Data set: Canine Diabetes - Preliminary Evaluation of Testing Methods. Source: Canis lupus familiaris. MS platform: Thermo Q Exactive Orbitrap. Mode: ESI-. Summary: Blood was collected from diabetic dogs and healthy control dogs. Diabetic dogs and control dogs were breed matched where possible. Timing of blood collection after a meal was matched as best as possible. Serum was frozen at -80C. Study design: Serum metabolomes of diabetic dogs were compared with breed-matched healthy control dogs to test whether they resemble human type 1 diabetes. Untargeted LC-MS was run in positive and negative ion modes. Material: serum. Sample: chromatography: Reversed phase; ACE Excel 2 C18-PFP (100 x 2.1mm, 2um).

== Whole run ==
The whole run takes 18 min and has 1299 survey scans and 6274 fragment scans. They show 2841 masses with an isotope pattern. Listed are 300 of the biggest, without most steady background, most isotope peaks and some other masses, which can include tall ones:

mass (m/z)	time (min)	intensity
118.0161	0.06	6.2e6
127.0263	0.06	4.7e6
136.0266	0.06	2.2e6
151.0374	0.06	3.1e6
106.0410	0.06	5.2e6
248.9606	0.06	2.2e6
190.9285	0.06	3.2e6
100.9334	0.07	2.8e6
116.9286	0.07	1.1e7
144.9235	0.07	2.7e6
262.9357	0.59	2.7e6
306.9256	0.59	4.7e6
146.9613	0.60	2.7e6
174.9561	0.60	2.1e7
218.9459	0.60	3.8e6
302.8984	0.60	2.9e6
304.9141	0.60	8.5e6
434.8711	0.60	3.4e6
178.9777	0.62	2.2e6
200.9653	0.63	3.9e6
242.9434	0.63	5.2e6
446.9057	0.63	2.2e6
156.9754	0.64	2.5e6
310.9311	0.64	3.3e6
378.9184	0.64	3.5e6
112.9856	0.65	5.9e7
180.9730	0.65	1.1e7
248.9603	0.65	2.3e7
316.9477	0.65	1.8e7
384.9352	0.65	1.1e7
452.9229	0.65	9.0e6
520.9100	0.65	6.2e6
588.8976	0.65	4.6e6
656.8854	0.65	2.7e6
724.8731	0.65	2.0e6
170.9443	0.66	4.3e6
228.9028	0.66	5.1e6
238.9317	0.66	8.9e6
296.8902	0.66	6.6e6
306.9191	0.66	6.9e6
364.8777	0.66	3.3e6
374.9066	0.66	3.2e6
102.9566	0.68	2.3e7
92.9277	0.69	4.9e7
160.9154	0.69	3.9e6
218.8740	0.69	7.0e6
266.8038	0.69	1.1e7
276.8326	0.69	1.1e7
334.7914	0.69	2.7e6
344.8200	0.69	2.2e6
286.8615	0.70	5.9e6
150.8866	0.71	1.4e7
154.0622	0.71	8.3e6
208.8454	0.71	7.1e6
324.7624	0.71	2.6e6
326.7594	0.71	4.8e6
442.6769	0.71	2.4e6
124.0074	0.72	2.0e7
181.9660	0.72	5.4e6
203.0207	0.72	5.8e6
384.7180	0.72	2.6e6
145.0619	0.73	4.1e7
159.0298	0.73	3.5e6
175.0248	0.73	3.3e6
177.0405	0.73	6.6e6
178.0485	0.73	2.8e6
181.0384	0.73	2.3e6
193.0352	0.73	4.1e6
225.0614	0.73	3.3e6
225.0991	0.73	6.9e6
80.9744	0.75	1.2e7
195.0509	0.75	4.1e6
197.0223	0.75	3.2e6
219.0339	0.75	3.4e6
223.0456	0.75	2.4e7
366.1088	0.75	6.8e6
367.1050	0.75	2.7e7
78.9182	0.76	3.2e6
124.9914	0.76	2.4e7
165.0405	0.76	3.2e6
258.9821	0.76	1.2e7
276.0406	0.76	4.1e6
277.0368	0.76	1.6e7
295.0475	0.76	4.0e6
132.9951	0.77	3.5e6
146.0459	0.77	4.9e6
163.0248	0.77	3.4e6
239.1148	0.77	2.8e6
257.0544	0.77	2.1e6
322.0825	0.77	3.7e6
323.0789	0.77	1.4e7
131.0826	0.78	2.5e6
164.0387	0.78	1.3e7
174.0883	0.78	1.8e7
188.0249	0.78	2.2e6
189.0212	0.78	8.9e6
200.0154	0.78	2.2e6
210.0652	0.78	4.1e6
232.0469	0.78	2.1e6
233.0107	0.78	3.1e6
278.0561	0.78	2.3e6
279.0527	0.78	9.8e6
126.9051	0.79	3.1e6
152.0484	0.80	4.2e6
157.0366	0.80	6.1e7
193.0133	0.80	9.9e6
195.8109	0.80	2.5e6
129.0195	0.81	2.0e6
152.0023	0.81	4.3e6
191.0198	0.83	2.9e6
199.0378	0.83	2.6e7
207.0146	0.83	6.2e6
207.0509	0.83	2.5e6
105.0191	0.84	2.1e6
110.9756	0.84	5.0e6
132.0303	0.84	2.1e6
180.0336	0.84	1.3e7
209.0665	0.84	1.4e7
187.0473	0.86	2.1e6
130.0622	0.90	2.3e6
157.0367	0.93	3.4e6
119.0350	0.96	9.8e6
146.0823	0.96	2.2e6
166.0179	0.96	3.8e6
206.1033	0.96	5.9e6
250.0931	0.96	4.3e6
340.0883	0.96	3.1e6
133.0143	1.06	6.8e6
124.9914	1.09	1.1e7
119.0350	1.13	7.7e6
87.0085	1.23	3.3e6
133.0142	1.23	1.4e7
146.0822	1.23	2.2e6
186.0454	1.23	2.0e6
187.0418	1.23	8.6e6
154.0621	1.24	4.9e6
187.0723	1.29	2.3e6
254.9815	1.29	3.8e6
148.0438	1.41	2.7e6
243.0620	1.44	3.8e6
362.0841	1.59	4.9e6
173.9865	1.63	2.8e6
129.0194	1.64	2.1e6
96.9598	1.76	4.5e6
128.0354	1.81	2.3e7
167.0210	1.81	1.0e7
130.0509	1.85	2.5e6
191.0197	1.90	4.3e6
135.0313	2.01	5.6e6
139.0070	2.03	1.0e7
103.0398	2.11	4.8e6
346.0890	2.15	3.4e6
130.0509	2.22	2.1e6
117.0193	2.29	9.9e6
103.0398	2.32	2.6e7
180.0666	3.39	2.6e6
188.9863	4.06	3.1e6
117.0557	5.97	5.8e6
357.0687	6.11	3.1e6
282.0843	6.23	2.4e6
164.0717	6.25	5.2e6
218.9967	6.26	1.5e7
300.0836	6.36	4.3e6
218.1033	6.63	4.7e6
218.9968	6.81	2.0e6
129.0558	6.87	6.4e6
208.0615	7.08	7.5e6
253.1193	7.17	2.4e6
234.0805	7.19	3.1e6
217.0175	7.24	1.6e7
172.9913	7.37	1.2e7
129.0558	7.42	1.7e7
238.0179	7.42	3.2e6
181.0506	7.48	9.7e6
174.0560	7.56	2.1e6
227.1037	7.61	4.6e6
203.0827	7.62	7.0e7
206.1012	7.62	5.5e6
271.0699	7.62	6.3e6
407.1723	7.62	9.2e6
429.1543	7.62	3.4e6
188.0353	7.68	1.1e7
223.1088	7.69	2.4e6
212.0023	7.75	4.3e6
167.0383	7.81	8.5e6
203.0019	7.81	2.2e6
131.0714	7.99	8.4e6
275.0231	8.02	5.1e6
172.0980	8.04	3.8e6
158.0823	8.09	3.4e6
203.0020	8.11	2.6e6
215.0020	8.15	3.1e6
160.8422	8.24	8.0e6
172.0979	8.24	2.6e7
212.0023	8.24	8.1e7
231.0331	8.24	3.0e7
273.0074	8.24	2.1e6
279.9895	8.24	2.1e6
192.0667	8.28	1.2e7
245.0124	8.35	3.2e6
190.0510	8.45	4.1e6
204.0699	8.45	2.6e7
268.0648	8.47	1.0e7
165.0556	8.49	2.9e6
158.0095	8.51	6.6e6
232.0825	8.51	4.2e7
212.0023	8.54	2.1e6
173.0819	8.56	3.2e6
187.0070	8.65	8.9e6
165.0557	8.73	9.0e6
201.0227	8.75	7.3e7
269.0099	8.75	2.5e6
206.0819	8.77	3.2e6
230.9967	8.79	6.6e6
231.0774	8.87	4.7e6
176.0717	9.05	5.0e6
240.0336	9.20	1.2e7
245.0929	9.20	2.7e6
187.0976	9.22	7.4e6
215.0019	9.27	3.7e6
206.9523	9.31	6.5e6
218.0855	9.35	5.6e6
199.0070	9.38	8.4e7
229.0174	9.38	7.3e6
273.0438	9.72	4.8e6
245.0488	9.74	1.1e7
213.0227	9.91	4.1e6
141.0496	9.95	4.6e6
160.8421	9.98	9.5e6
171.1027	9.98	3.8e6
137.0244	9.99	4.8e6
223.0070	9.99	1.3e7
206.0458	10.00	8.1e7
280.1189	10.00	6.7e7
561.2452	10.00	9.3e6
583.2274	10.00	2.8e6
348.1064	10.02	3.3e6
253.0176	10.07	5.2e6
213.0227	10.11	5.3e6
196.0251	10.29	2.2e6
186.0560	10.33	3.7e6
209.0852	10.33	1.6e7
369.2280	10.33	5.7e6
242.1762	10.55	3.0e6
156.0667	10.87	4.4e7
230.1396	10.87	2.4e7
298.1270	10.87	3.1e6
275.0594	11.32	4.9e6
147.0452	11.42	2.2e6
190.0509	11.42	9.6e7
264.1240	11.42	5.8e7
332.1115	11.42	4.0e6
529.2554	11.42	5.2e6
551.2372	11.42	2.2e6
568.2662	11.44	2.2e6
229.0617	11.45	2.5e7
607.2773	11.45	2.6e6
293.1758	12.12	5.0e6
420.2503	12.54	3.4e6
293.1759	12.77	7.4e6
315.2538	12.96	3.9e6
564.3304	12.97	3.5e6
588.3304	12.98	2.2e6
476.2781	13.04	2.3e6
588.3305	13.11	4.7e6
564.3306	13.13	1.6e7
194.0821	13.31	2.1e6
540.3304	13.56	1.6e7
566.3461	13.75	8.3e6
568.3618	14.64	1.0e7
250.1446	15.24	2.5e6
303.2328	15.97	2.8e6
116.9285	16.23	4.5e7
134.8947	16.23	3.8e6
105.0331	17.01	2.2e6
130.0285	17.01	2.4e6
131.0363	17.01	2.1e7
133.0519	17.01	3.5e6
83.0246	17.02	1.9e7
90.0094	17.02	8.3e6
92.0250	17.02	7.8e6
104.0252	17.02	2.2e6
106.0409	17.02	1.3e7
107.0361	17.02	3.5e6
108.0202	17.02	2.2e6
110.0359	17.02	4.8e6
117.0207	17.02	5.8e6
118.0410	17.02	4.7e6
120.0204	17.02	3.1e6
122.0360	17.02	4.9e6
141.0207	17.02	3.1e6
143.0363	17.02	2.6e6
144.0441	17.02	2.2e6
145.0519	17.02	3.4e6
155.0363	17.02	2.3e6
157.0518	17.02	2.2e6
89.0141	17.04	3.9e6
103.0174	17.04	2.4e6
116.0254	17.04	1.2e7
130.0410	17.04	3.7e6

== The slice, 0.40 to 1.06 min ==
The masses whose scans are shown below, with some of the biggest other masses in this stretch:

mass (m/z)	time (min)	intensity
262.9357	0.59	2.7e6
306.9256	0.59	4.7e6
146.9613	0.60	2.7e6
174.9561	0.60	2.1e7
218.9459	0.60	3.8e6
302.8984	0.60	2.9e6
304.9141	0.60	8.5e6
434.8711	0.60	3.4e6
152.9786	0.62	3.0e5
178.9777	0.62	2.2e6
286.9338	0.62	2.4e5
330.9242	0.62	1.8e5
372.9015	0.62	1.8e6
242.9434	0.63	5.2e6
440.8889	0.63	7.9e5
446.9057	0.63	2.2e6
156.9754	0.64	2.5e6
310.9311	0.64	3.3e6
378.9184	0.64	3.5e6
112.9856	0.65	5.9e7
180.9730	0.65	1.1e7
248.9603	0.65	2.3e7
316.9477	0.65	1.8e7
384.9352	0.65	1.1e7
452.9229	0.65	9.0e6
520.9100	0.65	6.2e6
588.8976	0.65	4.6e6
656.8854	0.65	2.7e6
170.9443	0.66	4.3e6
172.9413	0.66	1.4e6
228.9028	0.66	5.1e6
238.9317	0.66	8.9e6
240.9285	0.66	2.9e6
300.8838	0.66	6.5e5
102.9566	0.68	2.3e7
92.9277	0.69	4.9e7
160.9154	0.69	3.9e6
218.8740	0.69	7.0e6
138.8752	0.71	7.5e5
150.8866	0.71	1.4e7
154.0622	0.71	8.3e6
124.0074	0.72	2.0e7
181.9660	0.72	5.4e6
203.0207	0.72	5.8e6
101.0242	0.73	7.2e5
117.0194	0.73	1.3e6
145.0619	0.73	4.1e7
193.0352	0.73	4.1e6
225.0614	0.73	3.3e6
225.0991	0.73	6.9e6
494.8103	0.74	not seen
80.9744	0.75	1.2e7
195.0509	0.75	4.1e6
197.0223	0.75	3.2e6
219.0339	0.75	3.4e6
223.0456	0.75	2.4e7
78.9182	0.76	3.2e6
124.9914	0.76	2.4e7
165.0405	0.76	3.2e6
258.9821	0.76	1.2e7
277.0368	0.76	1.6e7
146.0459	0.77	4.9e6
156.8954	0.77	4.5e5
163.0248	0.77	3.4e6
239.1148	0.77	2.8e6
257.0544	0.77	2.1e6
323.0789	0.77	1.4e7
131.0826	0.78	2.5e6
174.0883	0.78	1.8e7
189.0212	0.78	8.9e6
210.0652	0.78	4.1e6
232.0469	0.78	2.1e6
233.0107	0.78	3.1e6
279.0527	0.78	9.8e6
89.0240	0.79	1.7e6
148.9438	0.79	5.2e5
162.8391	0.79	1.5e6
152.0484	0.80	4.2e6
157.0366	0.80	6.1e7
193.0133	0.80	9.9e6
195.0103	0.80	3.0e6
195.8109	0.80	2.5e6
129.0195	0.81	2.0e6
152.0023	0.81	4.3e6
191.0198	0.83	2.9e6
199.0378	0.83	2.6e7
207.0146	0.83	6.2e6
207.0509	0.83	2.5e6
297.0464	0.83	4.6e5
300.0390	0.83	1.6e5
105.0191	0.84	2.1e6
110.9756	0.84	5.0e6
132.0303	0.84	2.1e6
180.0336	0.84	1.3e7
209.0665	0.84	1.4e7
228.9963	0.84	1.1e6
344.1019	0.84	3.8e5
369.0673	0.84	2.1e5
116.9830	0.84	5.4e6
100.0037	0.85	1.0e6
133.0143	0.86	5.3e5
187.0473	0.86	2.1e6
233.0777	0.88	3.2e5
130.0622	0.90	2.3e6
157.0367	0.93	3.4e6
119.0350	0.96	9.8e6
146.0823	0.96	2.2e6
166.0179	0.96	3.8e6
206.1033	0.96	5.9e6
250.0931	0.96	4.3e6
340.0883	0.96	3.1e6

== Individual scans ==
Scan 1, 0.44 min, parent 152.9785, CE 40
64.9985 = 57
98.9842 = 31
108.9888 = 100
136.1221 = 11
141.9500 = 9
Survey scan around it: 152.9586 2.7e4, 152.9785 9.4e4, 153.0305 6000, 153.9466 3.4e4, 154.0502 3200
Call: Likely inorganic or metal-containing ion. This scan alone may not settle the call. Estimated probability 0.77.

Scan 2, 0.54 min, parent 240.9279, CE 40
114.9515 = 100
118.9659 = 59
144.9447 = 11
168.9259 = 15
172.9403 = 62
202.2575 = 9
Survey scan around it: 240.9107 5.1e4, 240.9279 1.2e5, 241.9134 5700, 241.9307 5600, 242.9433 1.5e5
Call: Likely inorganic or metal-containing ion. Estimated probability 0.80.

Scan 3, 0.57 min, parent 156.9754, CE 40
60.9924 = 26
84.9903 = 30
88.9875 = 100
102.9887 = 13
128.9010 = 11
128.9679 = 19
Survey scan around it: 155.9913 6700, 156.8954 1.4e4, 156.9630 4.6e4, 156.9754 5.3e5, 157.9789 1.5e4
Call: Likely magnesium adduct ion: MgC5H2O3Na-. Estimated probability 0.51.

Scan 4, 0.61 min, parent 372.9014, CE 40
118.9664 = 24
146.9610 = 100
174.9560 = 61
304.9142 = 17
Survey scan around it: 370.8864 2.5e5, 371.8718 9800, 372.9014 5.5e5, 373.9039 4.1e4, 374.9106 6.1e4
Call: Likely inorganic or metal-containing ion. Estimated probability 0.80.

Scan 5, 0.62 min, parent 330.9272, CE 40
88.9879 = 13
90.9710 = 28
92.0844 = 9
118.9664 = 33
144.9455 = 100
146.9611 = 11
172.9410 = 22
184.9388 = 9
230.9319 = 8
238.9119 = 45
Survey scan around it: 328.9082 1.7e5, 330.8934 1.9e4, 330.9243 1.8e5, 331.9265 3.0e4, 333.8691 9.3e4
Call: Likely inorganic or metal-containing ion. Estimated probability 0.65.

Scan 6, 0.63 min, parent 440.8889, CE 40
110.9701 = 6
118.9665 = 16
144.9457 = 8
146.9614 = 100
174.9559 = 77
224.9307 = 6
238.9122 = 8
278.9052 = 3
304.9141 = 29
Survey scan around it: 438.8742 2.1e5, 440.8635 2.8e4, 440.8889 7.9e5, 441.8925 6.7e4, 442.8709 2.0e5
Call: Likely inorganic or metal-containing ion. Estimated probability 0.80.

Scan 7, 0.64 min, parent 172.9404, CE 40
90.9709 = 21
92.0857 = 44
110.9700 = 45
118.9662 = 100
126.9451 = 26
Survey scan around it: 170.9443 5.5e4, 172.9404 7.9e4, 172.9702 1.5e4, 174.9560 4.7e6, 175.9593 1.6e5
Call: Likely inorganic or metal-containing ion. Estimated probability 0.65.

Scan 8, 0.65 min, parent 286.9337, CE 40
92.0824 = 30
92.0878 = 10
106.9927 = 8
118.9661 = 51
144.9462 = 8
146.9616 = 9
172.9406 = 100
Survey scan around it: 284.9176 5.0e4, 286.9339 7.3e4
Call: Likely inorganic or metal-containing ion. Estimated probability 0.65.

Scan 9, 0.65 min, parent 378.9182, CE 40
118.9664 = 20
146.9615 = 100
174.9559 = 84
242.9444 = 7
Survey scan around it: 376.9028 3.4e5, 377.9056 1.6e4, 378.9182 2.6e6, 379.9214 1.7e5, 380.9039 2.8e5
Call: Likely inorganic or metal-containing ion. Estimated probability 0.80.

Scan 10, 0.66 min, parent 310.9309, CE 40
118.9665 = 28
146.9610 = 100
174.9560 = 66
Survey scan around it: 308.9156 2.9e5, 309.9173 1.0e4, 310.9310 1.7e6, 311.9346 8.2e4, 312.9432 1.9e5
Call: Likely inorganic or metal-containing ion. Estimated probability 0.80.

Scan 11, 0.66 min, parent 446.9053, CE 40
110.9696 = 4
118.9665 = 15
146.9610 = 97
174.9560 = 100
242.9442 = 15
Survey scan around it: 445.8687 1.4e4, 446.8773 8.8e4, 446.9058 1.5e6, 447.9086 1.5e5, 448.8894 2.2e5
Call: Likely inorganic or metal-containing ion. Estimated probability 0.80.

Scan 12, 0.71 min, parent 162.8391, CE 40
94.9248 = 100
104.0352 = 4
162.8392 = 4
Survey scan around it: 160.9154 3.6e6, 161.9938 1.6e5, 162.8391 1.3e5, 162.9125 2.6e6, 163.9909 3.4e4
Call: Likely inorganic or metal-containing ion. Estimated probability 0.80. The spectrum may be mixed.

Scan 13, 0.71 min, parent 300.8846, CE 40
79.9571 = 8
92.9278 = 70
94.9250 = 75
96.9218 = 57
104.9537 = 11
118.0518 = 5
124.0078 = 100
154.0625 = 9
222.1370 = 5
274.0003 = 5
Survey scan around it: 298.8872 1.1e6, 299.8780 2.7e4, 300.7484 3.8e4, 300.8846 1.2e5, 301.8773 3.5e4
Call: Likely inorganic or metal-containing ion. Estimated probability 0.80.

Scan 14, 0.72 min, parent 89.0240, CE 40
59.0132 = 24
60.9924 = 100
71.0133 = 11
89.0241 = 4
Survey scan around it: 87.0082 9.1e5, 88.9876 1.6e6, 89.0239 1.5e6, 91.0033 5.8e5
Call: Likely Dihydroxyacetone, O=C(CO)CO or a close isomer (C3H6O3, [M-H]-). Estimated probability 0.72. The spectrum may be mixed.
Chance of each structure for C3H6O3 [M-H]-: Dihydroxyacetone, O=C(CO)CO (0.26); Lactic acid, CC(O)C(=O)O (0.15); 3-hydroxypropionic acid, O=C(O)CCO (0.07); not listed (0.52)
Fragment ions: m/z 89.0241 precursor; m/z 71.0133 C3H3O2- (loss of H2O); m/z 60.9924 CHO3- (loss of C2H4); m/z 59.0132 C2H3O2- (loss of CH2O)

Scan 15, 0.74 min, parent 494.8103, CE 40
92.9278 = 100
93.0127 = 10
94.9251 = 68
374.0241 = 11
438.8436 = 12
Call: Likely inorganic or metal-containing ion. Estimated probability 0.65.

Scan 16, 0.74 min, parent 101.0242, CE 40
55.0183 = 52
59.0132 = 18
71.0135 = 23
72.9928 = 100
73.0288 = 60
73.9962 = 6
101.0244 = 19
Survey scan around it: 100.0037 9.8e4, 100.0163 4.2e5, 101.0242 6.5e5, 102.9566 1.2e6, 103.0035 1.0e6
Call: Composition C4H5O3-; not identified further. Estimated probability 0.97.
Fragment ions: m/z 101.0244 precursor; m/z 73.0288 C3H5O2- (loss of CO); m/z 72.9928 C2HO3- (loss of C2H4); m/z 71.0135 C3H3O2- (loss of CH2O); m/z 59.0132 C2H3O2- (loss of C2H2O); m/z 55.0183 C3H3O- (loss of CH2O2)

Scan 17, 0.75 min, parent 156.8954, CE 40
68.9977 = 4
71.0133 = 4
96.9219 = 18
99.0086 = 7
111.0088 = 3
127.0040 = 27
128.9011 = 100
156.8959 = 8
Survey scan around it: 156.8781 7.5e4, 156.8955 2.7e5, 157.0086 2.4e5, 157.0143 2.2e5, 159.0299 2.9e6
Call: Precursor loses CO to 128.9011. The spectrum may be mixed.

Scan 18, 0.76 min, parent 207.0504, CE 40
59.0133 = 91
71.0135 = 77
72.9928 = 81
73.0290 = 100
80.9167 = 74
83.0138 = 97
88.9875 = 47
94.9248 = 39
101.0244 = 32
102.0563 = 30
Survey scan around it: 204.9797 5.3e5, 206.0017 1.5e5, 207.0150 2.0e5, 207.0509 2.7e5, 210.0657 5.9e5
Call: Composition C7H11O7-; not identified further. Estimated probability 1.00.
Fragment ions: m/z 101.0244 C4H5O3- (loss of C3H6O4); m/z 88.9875 C2HO4- (loss of C5H10O3); m/z 83.0138 C4H3O2- (loss of C3H8O5); m/z 73.0290 C3H5O2- (loss of C4H6O5); m/z 72.9928 C2HO3- (loss of C5H10O4); m/z 71.0135 C3H3O2- (loss of C4H8O5); m/z 59.0133 C2H3O2- (loss of C5H8O5)

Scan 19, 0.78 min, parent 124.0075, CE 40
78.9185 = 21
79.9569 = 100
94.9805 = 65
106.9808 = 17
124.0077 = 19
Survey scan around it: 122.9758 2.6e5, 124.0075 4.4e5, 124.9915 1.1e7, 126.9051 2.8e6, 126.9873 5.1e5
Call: Best structure, with high confidence: Taurine, NCCS(=O)(=O)O (C2H7NO3S, [M-H]-). Estimated probability 0.92. Class: Organic sulfonic acids and derivatives.
Chance of each structure for C2H7NO3S [M-H]-: Taurine, NCCS(=O)(=O)O (0.92); not listed (0.08)
Fragment ions: m/z 124.0077 precursor; m/z 106.9808 C2H3O3S- (loss of NH3); m/z 94.9805 CH3O3S- (loss of CH3N)

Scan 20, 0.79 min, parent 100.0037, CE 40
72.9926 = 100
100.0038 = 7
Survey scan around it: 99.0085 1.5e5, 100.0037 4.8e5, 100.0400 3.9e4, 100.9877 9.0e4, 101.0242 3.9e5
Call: Ion C3H2NO3-, likely [M-H]- of C3H3NO3; structure open. This scan alone may not settle the call. Estimated probability 0.72.
Chance of each structure for C3H3NO3 [M-H]-: 2-cyano-2-hydroxyacetic acid, N#CC(O)C(=O)O (in silico) (0.11); 4-hydroxy-2H-1,2-oxazol-5-one, O=c1o[nH]cc1O (0.03); not listed (0.86)
Fragment ions: m/z 100.0038 precursor; m/z 72.9926 C2HO3- (loss of HCN)

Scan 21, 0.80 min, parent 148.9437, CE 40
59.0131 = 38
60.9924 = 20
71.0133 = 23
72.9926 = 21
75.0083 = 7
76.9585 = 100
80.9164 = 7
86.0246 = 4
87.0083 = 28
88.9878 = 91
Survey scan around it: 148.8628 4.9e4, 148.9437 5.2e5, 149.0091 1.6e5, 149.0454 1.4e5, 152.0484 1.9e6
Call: Not annotated.

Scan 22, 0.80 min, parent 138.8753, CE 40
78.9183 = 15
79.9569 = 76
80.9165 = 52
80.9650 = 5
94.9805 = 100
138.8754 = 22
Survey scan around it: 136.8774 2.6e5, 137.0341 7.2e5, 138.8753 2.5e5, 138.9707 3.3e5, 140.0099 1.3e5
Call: Likely inorganic or metal-containing ion. Estimated probability 0.65. The spectrum may be mixed.

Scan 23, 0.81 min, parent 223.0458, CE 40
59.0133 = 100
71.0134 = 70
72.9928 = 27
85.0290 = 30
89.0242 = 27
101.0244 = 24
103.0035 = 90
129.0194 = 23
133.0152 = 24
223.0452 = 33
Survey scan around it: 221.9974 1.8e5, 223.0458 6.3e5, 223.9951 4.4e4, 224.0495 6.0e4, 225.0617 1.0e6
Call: Composition C7H11O8-; not identified further. Estimated probability 1.00.
Fragment ions: m/z 223.0452 precursor; m/z 133.0152 C4H5O5- (loss of C3H6O3); m/z 129.0194 C5H5O4- (loss of C2H6O4); m/z 103.0035 C3H3O4- (loss of C4H8O4); m/z 101.0244 C4H5O3- (loss of C3H6O5); m/z 89.0242 C3H5O3- (loss of C4H6O5); m/z 85.0290 C4H5O2- (loss of C3H6O6); m/z 72.9928 C2HO3- (loss of C5H10O5); m/z 71.0134 C3H3O2- (loss of C4H8O6); m/z 59.0133 C2H3O2- (loss of C5H8O6)

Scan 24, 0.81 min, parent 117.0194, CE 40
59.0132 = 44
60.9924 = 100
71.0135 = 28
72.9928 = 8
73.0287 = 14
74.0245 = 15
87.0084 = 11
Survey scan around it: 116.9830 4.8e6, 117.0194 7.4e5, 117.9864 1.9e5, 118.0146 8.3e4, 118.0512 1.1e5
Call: Composition C4H5O4-; not identified further. Estimated probability 1.00.
Fragment ions: m/z 87.0084 C3H3O3- (loss of CH2O); m/z 73.0287 C3H5O2- (loss of CO2); m/z 72.9928 C2HO3- (loss of C2H4O); m/z 71.0135 C3H3O2- (loss of CH2O2); m/z 60.9924 CHO3- (loss of C3H4O); m/z 59.0132 C2H3O2- (loss of C2H2O2)

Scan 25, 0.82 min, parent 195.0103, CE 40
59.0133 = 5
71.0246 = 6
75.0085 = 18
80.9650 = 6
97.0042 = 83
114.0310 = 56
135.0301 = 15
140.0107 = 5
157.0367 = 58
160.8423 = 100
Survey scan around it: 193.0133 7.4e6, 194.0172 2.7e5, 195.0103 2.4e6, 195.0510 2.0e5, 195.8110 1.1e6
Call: Possibly a dimer of the ion at 97.0042.

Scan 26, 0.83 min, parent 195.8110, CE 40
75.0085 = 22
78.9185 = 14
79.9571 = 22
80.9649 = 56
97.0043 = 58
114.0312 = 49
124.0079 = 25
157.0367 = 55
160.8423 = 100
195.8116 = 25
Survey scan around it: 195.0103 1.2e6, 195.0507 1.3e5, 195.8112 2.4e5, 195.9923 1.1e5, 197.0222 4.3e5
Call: Unknown. The spectrum may be mixed.

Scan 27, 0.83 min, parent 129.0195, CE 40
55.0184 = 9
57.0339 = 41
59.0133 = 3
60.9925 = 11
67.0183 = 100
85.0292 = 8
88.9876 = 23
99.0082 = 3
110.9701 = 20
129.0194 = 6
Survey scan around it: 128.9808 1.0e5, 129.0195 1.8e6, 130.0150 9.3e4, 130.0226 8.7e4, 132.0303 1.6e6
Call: Ion C5H5O4-, likely [M-H]- of C5H6O4; structure open. Estimated probability 0.93.
Fragment ions: m/z 129.0194 precursor; m/z 88.9876 C2HO4- (loss of C3H4); m/z 85.0292 C4H5O2- (loss of CO2); m/z 67.0183 C4H3O- (loss of CH2O3); m/z 60.9925 CHO3- (loss of C4H4O); m/z 57.0339 C3H5O- (loss of C2O3); m/z 55.0184 C3H3O- (loss of C2H2O3)

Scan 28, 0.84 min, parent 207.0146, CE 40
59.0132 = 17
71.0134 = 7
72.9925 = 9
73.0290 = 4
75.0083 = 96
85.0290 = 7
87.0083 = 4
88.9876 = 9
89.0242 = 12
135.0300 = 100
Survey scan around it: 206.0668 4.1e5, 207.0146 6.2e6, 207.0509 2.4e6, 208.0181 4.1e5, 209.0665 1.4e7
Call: Ion C6H7O8-, likely [M-H]- of C6H8O8; structure open. Estimated probability 0.99.
Chance of each structure for C6H8O8 [M-H]-: 3,4-dihydroxy-2-oxalooxybutanoic acid, O=C(O)C(=O)OC(C(=O)O)C(O)CO (0.37); 2,3-dihydroxy-4-oxalooxybutanoic acid, O=C(O)C(=O)OCC(O)C(O)C(=O)O (in silico) (0.07); 2,4-dihydroxy-3-oxalooxybutanoic acid, O=C(O)C(=O)OC(CO)C(O)C(=O)O (in silico) (0.03); not listed (0.53)
Fragment ions: m/z 135.0300 C4H7O5- (loss of C2O3); m/z 89.0242 C3H5O3- (loss of C3H2O5); m/z 88.9876 C2HO4- (loss of C4H6O4); m/z 87.0083 C3H3O3- (loss of C3H4O5); m/z 85.0290 C4H5O2- (loss of C2H2O6); m/z 75.0083 C2H3O3- (loss of C4H4O5); m/z 72.9925 C2HO3- (loss of C4H6O5); m/z 71.0134 C3H3O2- (loss of C3H4O6); m/z 59.0132 C2H3O2- (loss of C4H4O6)

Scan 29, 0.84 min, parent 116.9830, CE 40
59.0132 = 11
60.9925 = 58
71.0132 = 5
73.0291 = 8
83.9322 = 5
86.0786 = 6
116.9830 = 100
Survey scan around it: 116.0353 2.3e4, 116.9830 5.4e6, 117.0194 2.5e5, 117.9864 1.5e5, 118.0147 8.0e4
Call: Ion C3HO5-, likely [M-H]- of C3H2O5; structure open. Estimated probability 0.98.
Chance of each structure for C3H2O5 [M-H]-: O=C1OC(=O)C(O)O1 (in silico) (0.15); carboxy 2-oxoacetate, O=CC(=O)OC(=O)O (0.12); not listed (0.73)
Fragment ions: m/z 116.9830 precursor; m/z 60.9925 CHO3- (loss of C2O2)

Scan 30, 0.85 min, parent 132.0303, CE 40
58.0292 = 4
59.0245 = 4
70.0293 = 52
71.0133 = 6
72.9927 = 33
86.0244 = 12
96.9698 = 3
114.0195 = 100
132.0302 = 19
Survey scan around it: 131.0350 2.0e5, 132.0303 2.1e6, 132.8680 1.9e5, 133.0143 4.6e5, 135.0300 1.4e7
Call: Composition C4H6NO4-; not identified further. Estimated probability 1.00.
Fragment ions: m/z 132.0302 precursor; m/z 114.0195 C4H4NO3- (loss of H2O); m/z 86.0244 C3H4NO2- (loss of CH2O2); m/z 72.9927 C2HO3- (loss of C2H5NO); m/z 71.0133 C3H3O2- (loss of CH3NO2); m/z 70.0293 C3H4NO- (loss of CH2O3)

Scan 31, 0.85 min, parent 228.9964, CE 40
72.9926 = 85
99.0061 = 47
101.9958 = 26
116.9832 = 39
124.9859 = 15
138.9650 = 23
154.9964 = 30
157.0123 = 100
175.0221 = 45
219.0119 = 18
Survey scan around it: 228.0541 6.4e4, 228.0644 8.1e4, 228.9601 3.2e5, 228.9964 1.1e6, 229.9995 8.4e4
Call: Appears at about the same time as scan 28, and together they fit one molecule, C6H8O8, as [M-H]- there and [M+Na-2H]- here. That would make the ion C6H6NaO8-.
Fragment ions: m/z 157.0123 C4H6NaO5- (loss of C2O3); m/z 154.9964 C4H4NaO5- (loss of C2H2O3); m/z 138.9650 C3NaO5- (loss of C3H6O3); m/z 124.9859 C3H2NaO4- (loss of C3H4O4); m/z 116.9832 C3HO5- (loss of C3H5NaO3); m/z 99.0061 C2H4NaO3- (loss of C4H2O5); m/z 72.9926 C2HO3- (loss of C4H5NaO5)

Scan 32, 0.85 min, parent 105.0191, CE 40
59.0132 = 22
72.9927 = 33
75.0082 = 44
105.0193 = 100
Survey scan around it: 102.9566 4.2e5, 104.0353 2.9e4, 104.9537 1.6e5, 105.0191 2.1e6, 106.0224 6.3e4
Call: Composition C3H5O4-; not identified further. Estimated probability 1.00.
Fragment ions: m/z 105.0193 precursor; m/z 75.0082 C2H3O3- (loss of CH2O); m/z 72.9927 C2HO3- (loss of CH4O); m/z 59.0132 C2H3O2- (loss of CH2O2)

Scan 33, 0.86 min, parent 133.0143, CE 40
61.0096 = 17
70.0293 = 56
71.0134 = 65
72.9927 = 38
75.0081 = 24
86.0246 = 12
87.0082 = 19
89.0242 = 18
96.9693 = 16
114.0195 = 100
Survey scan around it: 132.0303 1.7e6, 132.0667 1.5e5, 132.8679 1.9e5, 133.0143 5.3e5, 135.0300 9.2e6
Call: Composition C4H5O5-; not identified further.

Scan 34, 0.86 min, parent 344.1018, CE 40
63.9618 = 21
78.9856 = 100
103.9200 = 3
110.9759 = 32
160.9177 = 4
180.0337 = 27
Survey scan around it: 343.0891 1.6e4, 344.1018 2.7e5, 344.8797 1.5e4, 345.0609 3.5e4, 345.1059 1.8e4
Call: Ranked ion formulas (unconfirmed): C11H22NO9S- 0.36.

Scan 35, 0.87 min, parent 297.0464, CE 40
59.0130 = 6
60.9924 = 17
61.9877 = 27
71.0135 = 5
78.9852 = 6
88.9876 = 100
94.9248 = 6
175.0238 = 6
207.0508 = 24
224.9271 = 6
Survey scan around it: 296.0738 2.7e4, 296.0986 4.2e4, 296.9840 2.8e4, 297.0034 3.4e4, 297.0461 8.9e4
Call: Ion formula probably C9H13O11-. Estimated probability 0.73.
Fragment ions: m/z 207.0508 C7H11O7- (loss of C2H2O4); m/z 88.9876 C2HO4-; m/z 71.0135 C3H3O2-; m/z 60.9924 CHO3-; m/z 59.0130 C2H3O2-

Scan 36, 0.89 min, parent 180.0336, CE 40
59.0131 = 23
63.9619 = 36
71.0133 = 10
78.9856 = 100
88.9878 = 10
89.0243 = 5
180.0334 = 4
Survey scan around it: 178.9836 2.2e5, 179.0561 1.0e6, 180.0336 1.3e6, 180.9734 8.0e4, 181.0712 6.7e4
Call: Ion C5H10NO4S-, likely [M-H]- of C5H11NO4S; structure open. Estimated probability 0.98.
Chance of each structure for C5H11NO4S [M-H]-: methionine sulfone, CS(=O)(=O)CCC(N)C(=O)O (0.29); not listed (0.71)
Fragment ions: m/z 180.0334 precursor; m/z 89.0243 C3H5O3- (loss of C2H5NOS); m/z 88.9878 C2HO4- (loss of C3H9NS); m/z 78.9856 CH3O2S- (loss of C4H7NO2); m/z 71.0133 C3H3O2- (loss of C2H7NO2S); m/z 59.0131 C2H3O2- (loss of C3H7NO2S)

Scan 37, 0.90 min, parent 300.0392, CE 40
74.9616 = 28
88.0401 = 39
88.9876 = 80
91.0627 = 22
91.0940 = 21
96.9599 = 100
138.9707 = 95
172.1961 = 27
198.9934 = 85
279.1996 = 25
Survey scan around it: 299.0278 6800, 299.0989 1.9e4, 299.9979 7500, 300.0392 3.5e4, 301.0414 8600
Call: Precursor loses C8H13NO5 to 96.9599.

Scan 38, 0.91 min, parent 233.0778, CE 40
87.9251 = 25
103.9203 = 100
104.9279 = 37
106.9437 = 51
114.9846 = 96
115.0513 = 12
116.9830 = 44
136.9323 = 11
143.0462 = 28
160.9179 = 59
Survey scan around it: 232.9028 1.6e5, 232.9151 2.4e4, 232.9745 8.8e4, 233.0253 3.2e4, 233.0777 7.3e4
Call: Composition C8H13N2O6-; not identified further. Much of the strong signal is not assigned to this ion. The spectrum may be mixed.

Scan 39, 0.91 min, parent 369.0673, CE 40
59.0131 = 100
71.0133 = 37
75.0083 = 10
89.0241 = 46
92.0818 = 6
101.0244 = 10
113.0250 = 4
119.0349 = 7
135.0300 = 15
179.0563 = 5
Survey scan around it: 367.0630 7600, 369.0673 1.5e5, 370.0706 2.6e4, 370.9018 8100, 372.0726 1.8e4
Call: Ion C12H17O13-, likely [M-H]- of C12H18O13; structure open. Estimated probability 0.99.
Fragment ions: m/z 179.0563 C6H11O6- (loss of C6H6O7); m/z 135.0300 C4H7O5-; m/z 119.0349 C4H7O4-; m/z 113.0250 C5H5O3-; m/z 101.0244 C4H5O3-; m/z 89.0241 C3H5O3-; m/z 75.0083 C2H3O3-; m/z 71.0133 C3H3O2-; m/z 59.0131 C2H3O2-

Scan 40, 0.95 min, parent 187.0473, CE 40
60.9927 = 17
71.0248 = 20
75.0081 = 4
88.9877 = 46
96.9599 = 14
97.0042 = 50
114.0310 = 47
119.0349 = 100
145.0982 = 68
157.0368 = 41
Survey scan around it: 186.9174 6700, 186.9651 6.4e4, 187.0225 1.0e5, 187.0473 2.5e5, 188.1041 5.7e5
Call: Ion C5H7N4O4-, likely [M-H]- of C5H8N4O4; structure open. Estimated probability 0.99.
Chance of each structure for C5H8N4O4 [M-H]-: 1-(2,5-dioxoimidazolidin-4-yl)-3-(hydroxymethyl)urea, O=C(NCO)NC1NC(=O)NC1=O (0.35); [3-(hydroxymethyl)-2,5-dioxoimidazolidin-4-yl]urea, NC(=O)NC1C(=O)NC(=O)N1CO (0.11); not listed (0.54)
Fragment ions: m/z 157.0368 C4H5N4O3- (loss of CH2O); m/z 114.0310 C3H4N3O2- (loss of C2H3NO2); m/z 97.0042 C3HN2O2- (loss of C2H6N2O2); m/z 88.9877 C2HO4- (loss of C3H6N4); m/z 75.0081 C2H3O3- (loss of C3H4N4O); m/z 71.0248 C2H3N2O- (loss of C3H4N2O3); m/z 60.9927 CHO3- (loss of C4H6N4O)

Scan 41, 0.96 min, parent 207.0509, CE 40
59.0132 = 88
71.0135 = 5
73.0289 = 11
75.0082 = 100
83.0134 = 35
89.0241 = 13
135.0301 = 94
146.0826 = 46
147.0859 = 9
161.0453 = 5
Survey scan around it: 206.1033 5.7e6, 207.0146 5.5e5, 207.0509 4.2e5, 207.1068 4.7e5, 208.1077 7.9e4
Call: Composition C7H11O7-; not identified further. Estimated probability 0.99.
Fragment ions: m/z 161.0453 C6H9O5- (loss of CH2O2); m/z 135.0301 C4H7O5- (loss of C3H4O2); m/z 89.0241 C3H5O3- (loss of C4H6O4); m/z 83.0134 C4H3O2- (loss of C3H8O5); m/z 75.0082 C2H3O3- (loss of C5H8O4); m/z 73.0289 C3H5O2- (loss of C4H6O5); m/z 71.0135 C3H3O2- (loss of C4H8O5); m/z 59.0132 C2H3O2- (loss of C5H8O5)

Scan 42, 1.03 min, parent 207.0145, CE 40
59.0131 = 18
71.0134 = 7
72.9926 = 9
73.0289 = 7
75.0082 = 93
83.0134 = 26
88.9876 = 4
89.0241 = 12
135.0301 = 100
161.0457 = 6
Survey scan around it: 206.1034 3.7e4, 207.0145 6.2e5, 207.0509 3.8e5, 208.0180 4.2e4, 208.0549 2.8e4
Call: Ion C6H7O8-, likely [M-H]- of C6H8O8; structure open. Estimated probability 0.99.
Chance of each structure for C6H8O8 [M-H]-: 3,4-dihydroxy-2-oxalooxybutanoic acid, O=C(O)C(=O)OC(C(=O)O)C(O)CO (0.37); 2,3-dihydroxy-4-oxalooxybutanoic acid, O=C(O)C(=O)OCC(O)C(O)C(=O)O (in silico) (0.07); 2,4-dihydroxy-3-oxalooxybutanoic acid, O=C(O)C(=O)OC(CO)C(O)C(=O)O (in silico) (0.03); not listed (0.53)
Fragment ions: m/z 135.0301 C4H7O5- (loss of C2O3); m/z 89.0241 C3H5O3- (loss of C3H2O5); m/z 83.0134 C4H3O2- (loss of C2H4O6); m/z 75.0082 C2H3O3- (loss of C4H4O5); m/z 73.0289 C3H5O2- (loss of C3H2O6); m/z 72.9926 C2HO3- (loss of C4H6O5); m/z 71.0134 C3H3O2- (loss of C3H4O6); m/z 59.0131 C2H3O2- (loss of C4H4O6)

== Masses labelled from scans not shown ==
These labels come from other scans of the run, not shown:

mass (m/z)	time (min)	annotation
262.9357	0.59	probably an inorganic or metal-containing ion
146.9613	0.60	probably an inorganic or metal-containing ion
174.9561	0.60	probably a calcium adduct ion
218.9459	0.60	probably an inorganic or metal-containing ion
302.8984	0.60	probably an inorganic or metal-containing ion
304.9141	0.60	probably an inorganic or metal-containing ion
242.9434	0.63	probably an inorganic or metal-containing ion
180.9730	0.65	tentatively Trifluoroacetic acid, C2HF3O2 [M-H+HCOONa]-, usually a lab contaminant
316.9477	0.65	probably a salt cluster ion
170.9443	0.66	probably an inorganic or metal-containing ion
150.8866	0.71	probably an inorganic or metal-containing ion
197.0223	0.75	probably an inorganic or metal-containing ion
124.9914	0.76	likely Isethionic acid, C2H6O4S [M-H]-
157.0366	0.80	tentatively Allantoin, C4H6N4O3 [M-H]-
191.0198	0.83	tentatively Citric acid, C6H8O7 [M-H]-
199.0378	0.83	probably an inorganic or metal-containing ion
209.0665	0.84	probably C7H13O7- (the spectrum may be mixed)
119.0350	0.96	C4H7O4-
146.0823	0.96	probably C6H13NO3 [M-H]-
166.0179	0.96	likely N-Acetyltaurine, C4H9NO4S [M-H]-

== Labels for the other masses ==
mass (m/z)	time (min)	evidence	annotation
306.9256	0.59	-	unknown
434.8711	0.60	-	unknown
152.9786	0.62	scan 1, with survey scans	probably an isotope peak of 150.9829
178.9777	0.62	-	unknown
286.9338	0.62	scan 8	probably an inorganic or metal-containing ion
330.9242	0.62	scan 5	probably an inorganic or metal-containing ion
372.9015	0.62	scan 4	probably an inorganic or metal-containing ion
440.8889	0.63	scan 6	probably an inorganic or metal-containing ion
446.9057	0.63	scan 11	probably an inorganic or metal-containing ion
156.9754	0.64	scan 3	probably a magnesium adduct ion
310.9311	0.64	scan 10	probably an inorganic or metal-containing ion
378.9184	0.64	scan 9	probably an inorganic or metal-containing ion
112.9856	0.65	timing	probably [M-H]- of the molecule that gives 180.9730 (tentatively Trifluoroacetic acid), usually a lab contaminant
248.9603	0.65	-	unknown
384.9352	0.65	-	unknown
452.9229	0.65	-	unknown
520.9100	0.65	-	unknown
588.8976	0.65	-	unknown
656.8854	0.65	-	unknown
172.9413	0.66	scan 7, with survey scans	probably an isotope peak of 170.9443
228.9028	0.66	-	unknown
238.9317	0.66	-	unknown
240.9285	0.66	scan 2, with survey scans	probably an isotope peak of 238.9317
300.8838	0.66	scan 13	probably an inorganic or metal-containing ion
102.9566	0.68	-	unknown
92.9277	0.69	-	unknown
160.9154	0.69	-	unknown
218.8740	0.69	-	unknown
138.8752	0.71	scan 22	probably an inorganic or metal-containing ion
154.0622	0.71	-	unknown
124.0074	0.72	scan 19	Taurine, C2H7NO3S [M-H]-
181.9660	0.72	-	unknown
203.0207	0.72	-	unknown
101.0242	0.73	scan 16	C4H5O3-
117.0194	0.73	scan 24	C4H5O4-
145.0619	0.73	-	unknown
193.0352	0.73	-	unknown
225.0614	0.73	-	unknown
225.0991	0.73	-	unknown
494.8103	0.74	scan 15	probably an inorganic or metal-containing ion (not in the survey scan, so doubtful)
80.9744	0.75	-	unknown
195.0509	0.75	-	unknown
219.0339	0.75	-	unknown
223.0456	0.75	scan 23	C7H11O8-
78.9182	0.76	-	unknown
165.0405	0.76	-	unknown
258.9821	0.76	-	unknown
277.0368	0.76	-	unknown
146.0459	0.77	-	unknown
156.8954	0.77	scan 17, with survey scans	probably an isotope peak of 154.8984
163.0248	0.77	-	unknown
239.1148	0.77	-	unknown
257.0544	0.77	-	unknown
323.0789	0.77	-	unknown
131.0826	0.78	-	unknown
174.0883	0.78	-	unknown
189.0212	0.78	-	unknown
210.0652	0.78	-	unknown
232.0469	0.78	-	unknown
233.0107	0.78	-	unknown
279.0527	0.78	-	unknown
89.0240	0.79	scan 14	likely Dihydroxyacetone or an isomer, C3H6O3 [M-H]- (the spectrum may be mixed)
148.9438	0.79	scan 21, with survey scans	probably an isotope peak of 146.9467
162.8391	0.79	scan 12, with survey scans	probably an isotope peak of 160.8420
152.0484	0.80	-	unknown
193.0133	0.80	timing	probably [M+Cl]- of the molecule that gives 157.0366 (tentatively Allantoin)
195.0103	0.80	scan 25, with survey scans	probably an isotope peak of 193.0133
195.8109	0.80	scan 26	unknown
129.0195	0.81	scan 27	probably C5H6O4 [M-H]-
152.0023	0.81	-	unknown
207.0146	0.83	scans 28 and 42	probably C6H8O8 [M-H]-
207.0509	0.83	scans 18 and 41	C7H11O7-
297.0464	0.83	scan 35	tentatively C9H13O11-
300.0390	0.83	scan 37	unknown
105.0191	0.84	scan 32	C3H5O4-
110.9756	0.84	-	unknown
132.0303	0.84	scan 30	C4H6NO4-
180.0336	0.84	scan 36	probably C5H11NO4S [M-H]-
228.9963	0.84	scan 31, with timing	probably [M+Na-2H]- of the molecule that gives 207.0146 (C6H8O8)
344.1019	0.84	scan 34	unknown
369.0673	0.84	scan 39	probably C12H18O13 [M-H]-
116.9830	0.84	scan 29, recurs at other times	probably C3H2O5 [M-H]- (perhaps background, or a peak's tail)
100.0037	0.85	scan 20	probably C3H3NO3 [M-H]-
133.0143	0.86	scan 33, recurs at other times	probably C4H5O5- (perhaps background, or a peak's tail)
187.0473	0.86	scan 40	probably C5H8N4O4 [M-H]-
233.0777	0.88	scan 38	probably C8H13N2O6- (the spectrum may be mixed)
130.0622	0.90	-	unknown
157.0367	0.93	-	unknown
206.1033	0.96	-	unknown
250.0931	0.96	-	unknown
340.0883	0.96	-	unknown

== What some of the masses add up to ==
- At 0.65 min, 2 masses probably come from one molecule, tentatively Trifluoroacetic acid (C2HF3O2), usually a lab contaminant: 180.9730 [M-H+HCOONa]- and 112.9856 [M-H]-.
- At 0.80 min, 2 masses probably come from one molecule, tentatively Allantoin (C4H6N4O3): 157.0366 [M-H]- and 193.0133 [M+Cl]-.
- At 0.83 min, 2 masses probably come from one molecule, C6H8O8: 207.0146 [M-H]- and 228.9963 [M+Na-2H]-.